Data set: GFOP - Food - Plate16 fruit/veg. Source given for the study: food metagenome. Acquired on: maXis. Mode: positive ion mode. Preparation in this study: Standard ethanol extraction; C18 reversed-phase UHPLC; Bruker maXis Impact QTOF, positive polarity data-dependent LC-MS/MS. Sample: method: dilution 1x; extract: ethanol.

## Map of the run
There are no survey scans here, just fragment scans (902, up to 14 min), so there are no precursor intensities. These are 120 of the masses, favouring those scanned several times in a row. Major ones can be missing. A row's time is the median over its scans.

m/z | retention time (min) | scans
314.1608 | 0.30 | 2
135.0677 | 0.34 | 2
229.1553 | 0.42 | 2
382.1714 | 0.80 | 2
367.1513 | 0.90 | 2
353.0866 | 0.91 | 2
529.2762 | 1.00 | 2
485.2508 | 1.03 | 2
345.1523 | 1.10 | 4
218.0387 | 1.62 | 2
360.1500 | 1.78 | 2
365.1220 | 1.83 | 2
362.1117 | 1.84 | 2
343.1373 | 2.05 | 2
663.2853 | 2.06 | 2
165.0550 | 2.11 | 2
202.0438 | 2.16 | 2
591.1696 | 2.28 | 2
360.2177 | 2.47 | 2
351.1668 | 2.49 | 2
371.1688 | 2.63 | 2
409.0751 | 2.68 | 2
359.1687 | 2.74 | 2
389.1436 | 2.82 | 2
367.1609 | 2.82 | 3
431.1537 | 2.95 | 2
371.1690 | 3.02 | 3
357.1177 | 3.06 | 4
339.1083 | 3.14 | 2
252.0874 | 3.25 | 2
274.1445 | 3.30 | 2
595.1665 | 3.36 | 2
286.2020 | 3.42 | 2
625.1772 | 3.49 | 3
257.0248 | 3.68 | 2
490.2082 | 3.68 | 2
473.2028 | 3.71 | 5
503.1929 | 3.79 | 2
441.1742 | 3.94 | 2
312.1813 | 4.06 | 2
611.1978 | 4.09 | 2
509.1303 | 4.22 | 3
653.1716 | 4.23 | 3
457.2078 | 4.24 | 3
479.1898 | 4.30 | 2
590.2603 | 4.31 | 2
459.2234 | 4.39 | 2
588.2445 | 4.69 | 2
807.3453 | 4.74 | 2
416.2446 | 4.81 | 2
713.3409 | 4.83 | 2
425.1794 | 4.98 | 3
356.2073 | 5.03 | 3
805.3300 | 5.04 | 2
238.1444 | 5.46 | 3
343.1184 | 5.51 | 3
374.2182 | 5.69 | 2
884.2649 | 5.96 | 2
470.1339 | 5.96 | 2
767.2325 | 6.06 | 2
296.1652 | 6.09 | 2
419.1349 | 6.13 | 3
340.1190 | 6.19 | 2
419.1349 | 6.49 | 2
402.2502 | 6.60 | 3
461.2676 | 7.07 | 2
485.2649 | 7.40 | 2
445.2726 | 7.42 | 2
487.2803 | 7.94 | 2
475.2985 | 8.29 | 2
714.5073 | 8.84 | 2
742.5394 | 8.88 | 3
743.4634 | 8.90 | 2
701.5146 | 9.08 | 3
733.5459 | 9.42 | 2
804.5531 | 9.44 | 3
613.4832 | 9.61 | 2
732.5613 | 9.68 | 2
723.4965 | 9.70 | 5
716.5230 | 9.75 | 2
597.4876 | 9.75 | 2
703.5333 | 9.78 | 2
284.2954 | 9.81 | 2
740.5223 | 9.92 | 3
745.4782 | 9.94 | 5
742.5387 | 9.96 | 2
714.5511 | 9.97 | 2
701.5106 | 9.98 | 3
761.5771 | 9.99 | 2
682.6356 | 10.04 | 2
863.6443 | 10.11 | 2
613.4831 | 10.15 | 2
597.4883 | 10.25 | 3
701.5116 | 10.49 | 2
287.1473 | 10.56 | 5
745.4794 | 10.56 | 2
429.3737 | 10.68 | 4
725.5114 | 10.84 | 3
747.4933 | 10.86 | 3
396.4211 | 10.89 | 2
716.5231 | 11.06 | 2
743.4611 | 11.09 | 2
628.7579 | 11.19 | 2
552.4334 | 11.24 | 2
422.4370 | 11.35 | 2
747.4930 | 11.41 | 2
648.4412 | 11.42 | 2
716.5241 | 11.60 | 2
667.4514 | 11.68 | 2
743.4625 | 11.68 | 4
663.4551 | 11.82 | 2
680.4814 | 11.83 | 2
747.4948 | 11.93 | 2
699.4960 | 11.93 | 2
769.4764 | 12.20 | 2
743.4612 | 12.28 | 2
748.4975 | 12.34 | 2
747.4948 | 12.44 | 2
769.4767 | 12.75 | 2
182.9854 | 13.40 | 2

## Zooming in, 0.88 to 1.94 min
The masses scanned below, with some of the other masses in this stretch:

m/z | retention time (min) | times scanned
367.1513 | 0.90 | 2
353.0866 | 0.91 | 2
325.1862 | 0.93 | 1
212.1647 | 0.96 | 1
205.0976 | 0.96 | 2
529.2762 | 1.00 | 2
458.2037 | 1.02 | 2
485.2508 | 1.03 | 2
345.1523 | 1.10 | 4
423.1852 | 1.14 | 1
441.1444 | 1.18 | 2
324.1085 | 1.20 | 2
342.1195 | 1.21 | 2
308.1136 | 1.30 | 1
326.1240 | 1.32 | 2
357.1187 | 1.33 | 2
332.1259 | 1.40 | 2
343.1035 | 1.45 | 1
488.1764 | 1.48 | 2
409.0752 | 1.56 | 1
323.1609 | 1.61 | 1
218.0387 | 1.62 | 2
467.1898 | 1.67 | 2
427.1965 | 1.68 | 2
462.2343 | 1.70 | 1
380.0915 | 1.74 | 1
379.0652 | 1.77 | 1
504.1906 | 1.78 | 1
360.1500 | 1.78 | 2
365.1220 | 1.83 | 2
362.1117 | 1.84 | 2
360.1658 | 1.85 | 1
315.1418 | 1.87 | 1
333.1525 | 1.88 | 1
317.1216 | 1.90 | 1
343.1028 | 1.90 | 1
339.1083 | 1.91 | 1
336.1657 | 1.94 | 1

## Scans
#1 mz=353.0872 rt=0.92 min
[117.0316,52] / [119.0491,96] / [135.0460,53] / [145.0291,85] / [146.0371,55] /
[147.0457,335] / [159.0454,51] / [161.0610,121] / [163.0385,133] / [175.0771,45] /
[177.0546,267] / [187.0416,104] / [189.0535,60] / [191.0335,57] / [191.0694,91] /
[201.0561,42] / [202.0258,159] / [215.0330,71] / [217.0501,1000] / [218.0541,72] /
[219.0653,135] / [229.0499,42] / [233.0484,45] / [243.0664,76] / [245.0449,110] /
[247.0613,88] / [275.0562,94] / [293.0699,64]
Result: C16H17O9+; most likely C16H16O9 as [M+H]+. No structure assigned. (p = 0.94).
Peak formulas, by exact mass:
  m/z 245.0449 C13H9O5+
  m/z 229.0499 C13H9O4+
  m/z 219.0653 C12H11O4+
  m/z 217.0501 C12H9O4+
  m/z 215.0330 C12H7O4+
  m/z 202.0258 C11H6O4+•
  m/z 191.0694 C11H11O3+
  m/z 191.0335 C10H7O4+
  m/z 177.0546 C10H9O3+
  m/z 163.0385 C9H7O3+
  m/z 145.0291 C9H5O2+
  m/z 119.0491 C8H7O+

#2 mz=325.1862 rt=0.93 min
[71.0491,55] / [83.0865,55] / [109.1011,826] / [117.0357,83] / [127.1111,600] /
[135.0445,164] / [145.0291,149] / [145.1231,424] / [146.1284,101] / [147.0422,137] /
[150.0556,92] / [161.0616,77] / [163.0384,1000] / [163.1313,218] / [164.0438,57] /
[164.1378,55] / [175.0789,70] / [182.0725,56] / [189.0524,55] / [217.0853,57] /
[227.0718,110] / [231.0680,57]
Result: Tentative composition C14H29O8+. (p = 0.78).
Peak formulas, by exact mass:
  m/z 163.0384 C9H7O3+
  m/z 145.1231 C8H17O2+
  m/z 145.0291 C9H5O2+
  m/z 135.0445 C8H7O2+
  m/z 127.1111 C8H15O+
  m/z 109.1011 C8H13+
  m/z 71.0491 C4H7O+

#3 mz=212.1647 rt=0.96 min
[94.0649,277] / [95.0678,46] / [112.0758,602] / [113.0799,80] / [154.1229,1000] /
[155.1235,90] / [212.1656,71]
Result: C12H22NO2+; most likely C12H21NO2 as [M+H]+. No structure assigned. (p = 0.87).
Peak formulas, by exact mass:
  m/z 212.1656 precursor
  m/z 154.1229 C9H16NO+ (loss of C3H6O)
  m/z 112.0758 C6H10NO+
  m/z 94.0649 C6H8N+

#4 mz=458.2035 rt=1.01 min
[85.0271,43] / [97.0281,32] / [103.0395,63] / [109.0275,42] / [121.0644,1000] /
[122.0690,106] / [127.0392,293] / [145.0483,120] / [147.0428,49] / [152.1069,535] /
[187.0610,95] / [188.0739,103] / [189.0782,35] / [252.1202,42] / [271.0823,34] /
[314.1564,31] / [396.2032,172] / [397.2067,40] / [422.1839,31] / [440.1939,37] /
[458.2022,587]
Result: By mass alone: 152.1069 C9H14NO+, 127.0392 C6H7O3+, 103.0395 C4H7O3+.

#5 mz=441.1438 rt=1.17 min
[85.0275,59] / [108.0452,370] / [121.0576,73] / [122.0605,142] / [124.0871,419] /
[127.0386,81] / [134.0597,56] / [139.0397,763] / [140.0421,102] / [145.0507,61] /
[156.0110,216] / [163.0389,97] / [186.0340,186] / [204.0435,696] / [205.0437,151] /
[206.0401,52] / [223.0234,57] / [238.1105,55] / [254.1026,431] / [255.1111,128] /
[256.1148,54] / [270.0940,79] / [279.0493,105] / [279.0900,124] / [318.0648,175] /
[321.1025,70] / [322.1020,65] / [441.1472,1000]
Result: Mass differences fit C6H10O5 to 279.0900. By mass alone: 145.0507 C7H5N4+, 127.0386 C6H7O3+, 124.0871 C6H10N3+, 122.0605 C7H8NO+.

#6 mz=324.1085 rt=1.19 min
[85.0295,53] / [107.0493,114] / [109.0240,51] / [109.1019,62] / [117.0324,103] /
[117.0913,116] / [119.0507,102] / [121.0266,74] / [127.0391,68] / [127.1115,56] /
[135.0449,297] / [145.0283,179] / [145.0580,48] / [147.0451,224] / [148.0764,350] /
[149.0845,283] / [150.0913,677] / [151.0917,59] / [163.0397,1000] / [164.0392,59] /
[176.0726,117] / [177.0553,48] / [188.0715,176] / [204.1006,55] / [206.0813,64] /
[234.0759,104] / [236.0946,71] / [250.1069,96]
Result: Ion formula C15H18NO7+; adduct and structure open. (p = 0.91).
Peak formulas, by exact mass:
  m/z 250.1069 C13H16NO4+ (loss of C2H2O3)
  m/z 234.0759 C12H12NO4+ (loss of C3H6O3)
  m/z 206.0813 C11H12NO3+
  m/z 188.0715 C11H10NO2+
  m/z 177.0553 C10H9O3+
  m/z 163.0397 C9H7O3+
  m/z 150.0913 C9H12NO+
  m/z 148.0764 C9H10NO+
  m/z 145.0283 C9H5O2+
  m/z 135.0449 C8H7O2+
  m/z 127.0391 C6H7O3+
  m/z 117.0913 C6H13O2+
  m/z 117.0324 C8H5O+
  m/z 109.1019 C8H13+
  m/z 107.0493 C7H7O+

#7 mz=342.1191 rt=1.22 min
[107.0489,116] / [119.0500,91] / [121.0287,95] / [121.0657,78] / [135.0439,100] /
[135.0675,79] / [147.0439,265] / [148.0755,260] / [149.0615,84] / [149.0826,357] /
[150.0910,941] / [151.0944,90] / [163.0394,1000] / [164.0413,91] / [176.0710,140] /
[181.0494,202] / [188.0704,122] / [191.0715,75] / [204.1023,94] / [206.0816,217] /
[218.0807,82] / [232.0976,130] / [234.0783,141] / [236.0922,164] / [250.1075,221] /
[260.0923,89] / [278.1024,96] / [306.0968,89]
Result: C15H20NO8+; most likely C15H19NO8 as [M+H]+. No structure assigned. (p = 0.86).
Peak formulas, by exact mass:
  m/z 306.0968 C15H16NO6+ (loss of 2 H2O)
  m/z 278.1024 C14H16NO5+ (loss of CH2O2 + H2O)
  m/z 260.0923 C14H14NO4+
  m/z 250.1075 C13H16NO4+ (loss of C2H4O4)
  m/z 236.0922 C12H14NO4+
  m/z 232.0976 C13H14NO3+
  m/z 218.0807 C12H12NO3+
  m/z 206.0816 C11H12NO3+
  m/z 204.1023 C12H14NO2+
  m/z 188.0704 C11H10NO2+
  m/z 181.0494 C9H9O4+
  m/z 176.0710 C10H10NO2+
  m/z 163.0394 C9H7O3+
  m/z 150.0910 C9H12NO+
  m/z 149.0826 C9H11NO+•
  m/z 148.0755 C9H10NO+
  m/z 147.0439 C9H7O2+
  m/z 135.0439 C8H7O2+
  m/z 121.0657 C8H9O+
  m/z 121.0287 C7H5O2+
  m/z 119.0500 C8H7O+
  m/z 107.0489 C7H7O+

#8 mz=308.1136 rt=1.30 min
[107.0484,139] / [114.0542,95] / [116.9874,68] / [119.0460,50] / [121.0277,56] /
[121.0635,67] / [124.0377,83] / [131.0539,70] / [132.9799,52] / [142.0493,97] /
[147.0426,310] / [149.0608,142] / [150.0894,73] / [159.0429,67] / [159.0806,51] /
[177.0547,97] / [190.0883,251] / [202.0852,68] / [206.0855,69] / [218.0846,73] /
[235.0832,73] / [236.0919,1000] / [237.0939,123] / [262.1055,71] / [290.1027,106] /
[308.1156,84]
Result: Tentative composition C15H18NO6+. (p = 0.57).
Peak formulas, by exact mass:
  m/z 308.1156 precursor
  m/z 290.1027 C15H16NO5+ (loss of H2O)
  m/z 236.0919 C12H14NO4+ (loss of C3H4O2)
  m/z 202.0852 C12H12NO2+
  m/z 177.0547 C10H9O3+
  m/z 159.0806 C11H11O+
  m/z 142.0493 C6H8NO3+
  m/z 121.0277 C7H5O2+
  m/z 114.0542 C5H8NO2+
  m/z 107.0484 C7H7O+

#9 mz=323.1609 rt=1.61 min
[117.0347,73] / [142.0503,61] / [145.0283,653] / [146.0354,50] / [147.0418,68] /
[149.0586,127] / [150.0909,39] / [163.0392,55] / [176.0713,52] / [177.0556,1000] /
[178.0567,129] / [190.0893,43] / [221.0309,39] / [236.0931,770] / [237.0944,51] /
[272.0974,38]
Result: Ion formula C16H23N2O5+; adduct and structure open. A better scan would help confirm this.

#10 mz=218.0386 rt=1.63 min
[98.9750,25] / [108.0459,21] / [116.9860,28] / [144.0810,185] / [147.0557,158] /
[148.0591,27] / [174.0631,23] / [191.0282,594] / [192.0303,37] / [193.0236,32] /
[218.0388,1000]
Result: [M+H]+ of C10H7N3OS; best candidate, uncertain: 5-Hydroxythiabendazole, Oc1ccc2nc(-c3cscn3)[nH]c2c1. This spectrum alone may not be enough to confirm it. (p = 0.54).
Peak formulas, by exact mass:
  m/z 218.0388 precursor
  m/z 191.0282 C9H7N2OS+ (loss of HCN)
  m/z 147.0557 C8H7N2O+ (loss of C2HNS)
Candidates for C10H7N3OS [M+H]+, with the chance of each:
  5-Hydroxythiabendazole, Oc1ccc2nc(-c3cscn3)[nH]c2c1: 54%
  2-(1,3-thiazol-4-yl)-1H-benzimidazol-4-ol, Oc1cccc2[nH]c(-c3cscn3)nc12: 3%
  other: 43%

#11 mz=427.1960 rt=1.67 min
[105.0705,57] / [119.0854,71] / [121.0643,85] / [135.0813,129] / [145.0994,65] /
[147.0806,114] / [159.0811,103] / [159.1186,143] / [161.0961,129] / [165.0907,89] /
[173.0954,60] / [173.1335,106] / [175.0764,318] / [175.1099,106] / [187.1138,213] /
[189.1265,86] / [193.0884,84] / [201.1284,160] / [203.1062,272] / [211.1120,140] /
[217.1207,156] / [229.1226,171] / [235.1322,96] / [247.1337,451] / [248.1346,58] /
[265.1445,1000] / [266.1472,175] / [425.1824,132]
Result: C21H31O9+; most likely C21H30O9 as [M+H]+. No structure assigned.

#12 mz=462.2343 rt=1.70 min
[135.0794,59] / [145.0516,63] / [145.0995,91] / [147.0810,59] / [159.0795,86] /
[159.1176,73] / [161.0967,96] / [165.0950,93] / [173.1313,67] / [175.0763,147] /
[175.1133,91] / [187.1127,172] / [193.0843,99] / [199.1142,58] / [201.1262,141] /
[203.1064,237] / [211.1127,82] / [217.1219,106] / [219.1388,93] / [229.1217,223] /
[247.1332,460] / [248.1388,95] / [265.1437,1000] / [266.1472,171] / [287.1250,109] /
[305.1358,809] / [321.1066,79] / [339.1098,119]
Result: C21H36NO10+; most likely C21H32O10 as [M+NH4]+. No structure assigned. Another ion of the same compound would help confirm this. (p = 0.91).
Peak formulas, by exact mass:
  m/z 265.1437 C15H21O4+
  m/z 247.1332 C15H19O3+
  m/z 229.1217 C15H17O2+
  m/z 219.1388 C14H19O2+
  m/z 217.1219 C14H17O2+
  m/z 203.1064 C13H15O2+
  m/z 161.0967 C11H13O+
  m/z 159.1176 C12H15+
  m/z 159.0795 C11H11O+
  m/z 147.0810 C10H11O+

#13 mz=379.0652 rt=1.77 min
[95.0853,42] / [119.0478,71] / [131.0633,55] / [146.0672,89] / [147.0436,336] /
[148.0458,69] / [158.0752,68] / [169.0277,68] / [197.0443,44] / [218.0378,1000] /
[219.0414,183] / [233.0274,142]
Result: Not annotated.

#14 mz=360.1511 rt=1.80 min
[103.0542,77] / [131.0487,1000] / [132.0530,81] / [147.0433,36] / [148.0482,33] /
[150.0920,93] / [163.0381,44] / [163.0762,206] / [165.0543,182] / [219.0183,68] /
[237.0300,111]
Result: By mass alone: 103.0542 C8H7+. Ranked ion formulas (unconfirmed): C15H27N3O3PS+, score 0.09.

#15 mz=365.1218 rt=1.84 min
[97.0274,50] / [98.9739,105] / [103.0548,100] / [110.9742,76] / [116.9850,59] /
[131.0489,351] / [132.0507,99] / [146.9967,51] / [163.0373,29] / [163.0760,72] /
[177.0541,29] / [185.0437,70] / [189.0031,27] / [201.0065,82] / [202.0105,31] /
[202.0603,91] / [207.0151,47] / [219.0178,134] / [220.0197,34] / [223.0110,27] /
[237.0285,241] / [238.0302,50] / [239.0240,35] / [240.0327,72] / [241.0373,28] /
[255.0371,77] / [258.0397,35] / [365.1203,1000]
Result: [M+Na]+ of C16H22O8; a weak lead is coniferin, COc1cc(C=CCO)ccc1OC1OC(CO)C(O)C(O)C1O or something close to it.

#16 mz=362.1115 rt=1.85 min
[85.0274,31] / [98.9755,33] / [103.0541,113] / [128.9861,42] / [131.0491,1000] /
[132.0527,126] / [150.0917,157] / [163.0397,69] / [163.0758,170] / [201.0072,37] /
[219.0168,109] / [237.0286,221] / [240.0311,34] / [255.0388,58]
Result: By mass alone: 150.0917 C9H12NO+, 103.0541 C8H7+.

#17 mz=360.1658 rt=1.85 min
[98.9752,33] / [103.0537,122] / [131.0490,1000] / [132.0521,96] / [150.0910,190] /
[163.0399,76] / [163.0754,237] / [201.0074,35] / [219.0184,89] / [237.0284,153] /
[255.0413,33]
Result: Elutes with scan 15, and together they fit one molecule, C16H22O8, as [M+Na]+ there and [M+NH4]+ here. [M+NH4]+ of C16H22O8; probably coniferin, COc1cc(C=CCO)ccc1OC1OC(CO)C(O)C(O)C1O or a near isomer. (p = 0.74).
Peak formulas, by exact mass:
  m/z 163.0754 C10H11O2+
  m/z 163.0399 C9H7O3+
  m/z 150.0910 C9H12NO+
  m/z 131.0490 C9H7O+
  m/z 103.0537 C8H7+
Candidates for C16H22O8 [M+NH4]+, with the chance of each:
  coniferin, COc1cc(C=CCO)ccc1OC1OC(CO)C(O)C(O)C1O: 37%
  COc1cc(C=CCOC2OC(CO)C(O)C(O)C2O)ccc1O: 8%
  other: 55%

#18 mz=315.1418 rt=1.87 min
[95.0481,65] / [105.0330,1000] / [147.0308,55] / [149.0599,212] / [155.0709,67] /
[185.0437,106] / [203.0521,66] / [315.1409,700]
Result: Ranked ion formulas (unconfirmed): C13H24NaO7+, score 0.49.

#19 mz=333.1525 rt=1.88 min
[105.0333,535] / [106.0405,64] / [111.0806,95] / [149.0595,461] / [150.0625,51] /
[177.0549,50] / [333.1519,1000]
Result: By mass alone: 111.0806 C7H11O+. Ranked ion formulas (unconfirmed): C13H26NaO8+, score 0.46; C19H25O3S+, score 0.41.

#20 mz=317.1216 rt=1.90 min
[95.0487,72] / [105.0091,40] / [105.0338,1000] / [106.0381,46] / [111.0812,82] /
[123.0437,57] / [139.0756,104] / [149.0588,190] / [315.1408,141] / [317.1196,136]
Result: C12H22NaO8+; most likely C12H22O8 as [M+Na]+. No structure assigned. Another ion of the same compound would help confirm this. (p = 0.83).
Peak formulas, by exact mass:
  m/z 317.1196 precursor
  m/z 149.0588 C9H9O2+
  m/z 139.0756 C8H11O2+
  m/z 123.0437 C7H7O2+
  m/z 111.0812 C7H11O+
  m/z 105.0338 C7H5O+
  m/z 95.0487 C6H7O+

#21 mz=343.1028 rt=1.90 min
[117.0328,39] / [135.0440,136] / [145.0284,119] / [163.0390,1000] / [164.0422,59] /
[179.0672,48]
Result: [M+H]+ of C15H18O9; probably Caffeic acid hexoside, O=C(C=Cc1ccc(O)c(O)c1)OC1OC(CO)C(O)C(O)C1O or a near isomer. (p = 0.80).
Peak formulas, by exact mass:
  m/z 163.0390 C9H7O3+
  m/z 145.0284 C9H5O2+
  m/z 135.0440 C8H7O2+
Candidates for C15H18O9 [M+H]+, with the chance of each:
  Caffeic acid hexoside, O=C(C=Cc1ccc(O)c(O)c1)OC1OC(CO)C(O)C(O)C1O: 47%
  Caffeic acid 3-glucoside, O=C(O)C=Cc1ccc(O)c(OC2OC(CO)C(O)C(O)C2O)c1: 4%
  other: 49%

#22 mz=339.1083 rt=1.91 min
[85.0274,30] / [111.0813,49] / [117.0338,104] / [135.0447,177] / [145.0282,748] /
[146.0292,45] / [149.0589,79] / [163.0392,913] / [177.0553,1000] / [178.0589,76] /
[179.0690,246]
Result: Ion formula C16H19O8+; adduct and structure open. (p = 1.00).
Peak formulas, by exact mass:
  m/z 177.0553 C10H9O3+
  m/z 163.0392 C9H7O3+
  m/z 149.0589 C9H9O2+
  m/z 145.0282 C9H5O2+
  m/z 135.0447 C8H7O2+
  m/z 117.0338 C8H5O+
  m/z 111.0813 C7H11O+

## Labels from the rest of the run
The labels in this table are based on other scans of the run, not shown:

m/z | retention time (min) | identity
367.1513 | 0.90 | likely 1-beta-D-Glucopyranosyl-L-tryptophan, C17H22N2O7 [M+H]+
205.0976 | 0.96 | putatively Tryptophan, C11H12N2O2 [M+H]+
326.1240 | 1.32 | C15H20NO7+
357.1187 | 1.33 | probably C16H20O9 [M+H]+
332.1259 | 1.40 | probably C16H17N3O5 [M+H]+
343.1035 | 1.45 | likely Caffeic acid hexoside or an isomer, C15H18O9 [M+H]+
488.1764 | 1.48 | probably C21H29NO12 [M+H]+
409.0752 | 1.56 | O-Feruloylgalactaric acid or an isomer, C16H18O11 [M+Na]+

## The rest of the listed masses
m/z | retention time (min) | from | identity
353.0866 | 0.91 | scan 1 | probably C16H16O9 [M+H]+
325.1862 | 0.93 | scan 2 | tentatively C14H29O8+
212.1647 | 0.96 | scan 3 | probably C12H21NO2 [M+H]+
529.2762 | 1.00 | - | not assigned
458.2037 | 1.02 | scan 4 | not assigned
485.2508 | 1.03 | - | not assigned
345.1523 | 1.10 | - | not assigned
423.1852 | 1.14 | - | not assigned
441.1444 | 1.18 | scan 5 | not assigned
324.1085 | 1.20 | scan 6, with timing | probably [M+H-H2O]+ of the molecule that gives 342.1195 (C15H19NO8)
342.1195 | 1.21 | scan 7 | probably C15H19NO8 [M+H]+
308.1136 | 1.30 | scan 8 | tentatively C15H18NO6+
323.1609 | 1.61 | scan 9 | probably C16H23N2O5+
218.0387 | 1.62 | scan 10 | tentatively 5-Hydroxythiabendazole, C10H7N3OS [M+H]+
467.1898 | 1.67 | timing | probably [M+Na]+ of the molecule that gives 462.2343 (C21H32O10)
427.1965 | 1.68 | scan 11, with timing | probably [M+H-H2O]+ of the molecule that gives 462.2343 (C21H32O10)
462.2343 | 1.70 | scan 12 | probably C21H32O10 [M+NH4]+
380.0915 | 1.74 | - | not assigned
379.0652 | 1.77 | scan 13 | not assigned
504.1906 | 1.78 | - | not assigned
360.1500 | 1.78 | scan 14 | not assigned
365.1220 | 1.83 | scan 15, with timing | probably [M+Na]+ of the molecule that gives 360.1658 (likely coniferin or an isomer)
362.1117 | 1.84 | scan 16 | not assigned
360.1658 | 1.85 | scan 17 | likely coniferin or an isomer, C16H22O8 [M+NH4]+
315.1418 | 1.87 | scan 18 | not assigned
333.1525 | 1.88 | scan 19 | not assigned
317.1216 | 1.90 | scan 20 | probably C12H22O8 [M+Na]+
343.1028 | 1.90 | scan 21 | likely Caffeic acid hexoside or an isomer, C15H18O9 [M+H]+
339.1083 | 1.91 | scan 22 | C16H19O8+
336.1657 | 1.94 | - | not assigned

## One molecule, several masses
- At 1.21 min, 2 masses probably come from one molecule, C15H19NO8: 342.1195 [M+H]+ and 324.1085 [M+H-H2O]+.
- At 1.70 min, 3 masses probably come from one molecule, C21H32O10: 462.2343 [M+NH4]+, 467.1898 [M+Na]+ and 427.1965 [M+H-H2O]+.
- At 1.85 min, 2 masses probably come from one molecule, likely coniferin or an isomer (C16H22O8): 360.1658 [M+NH4]+ and 365.1220 [M+Na]+.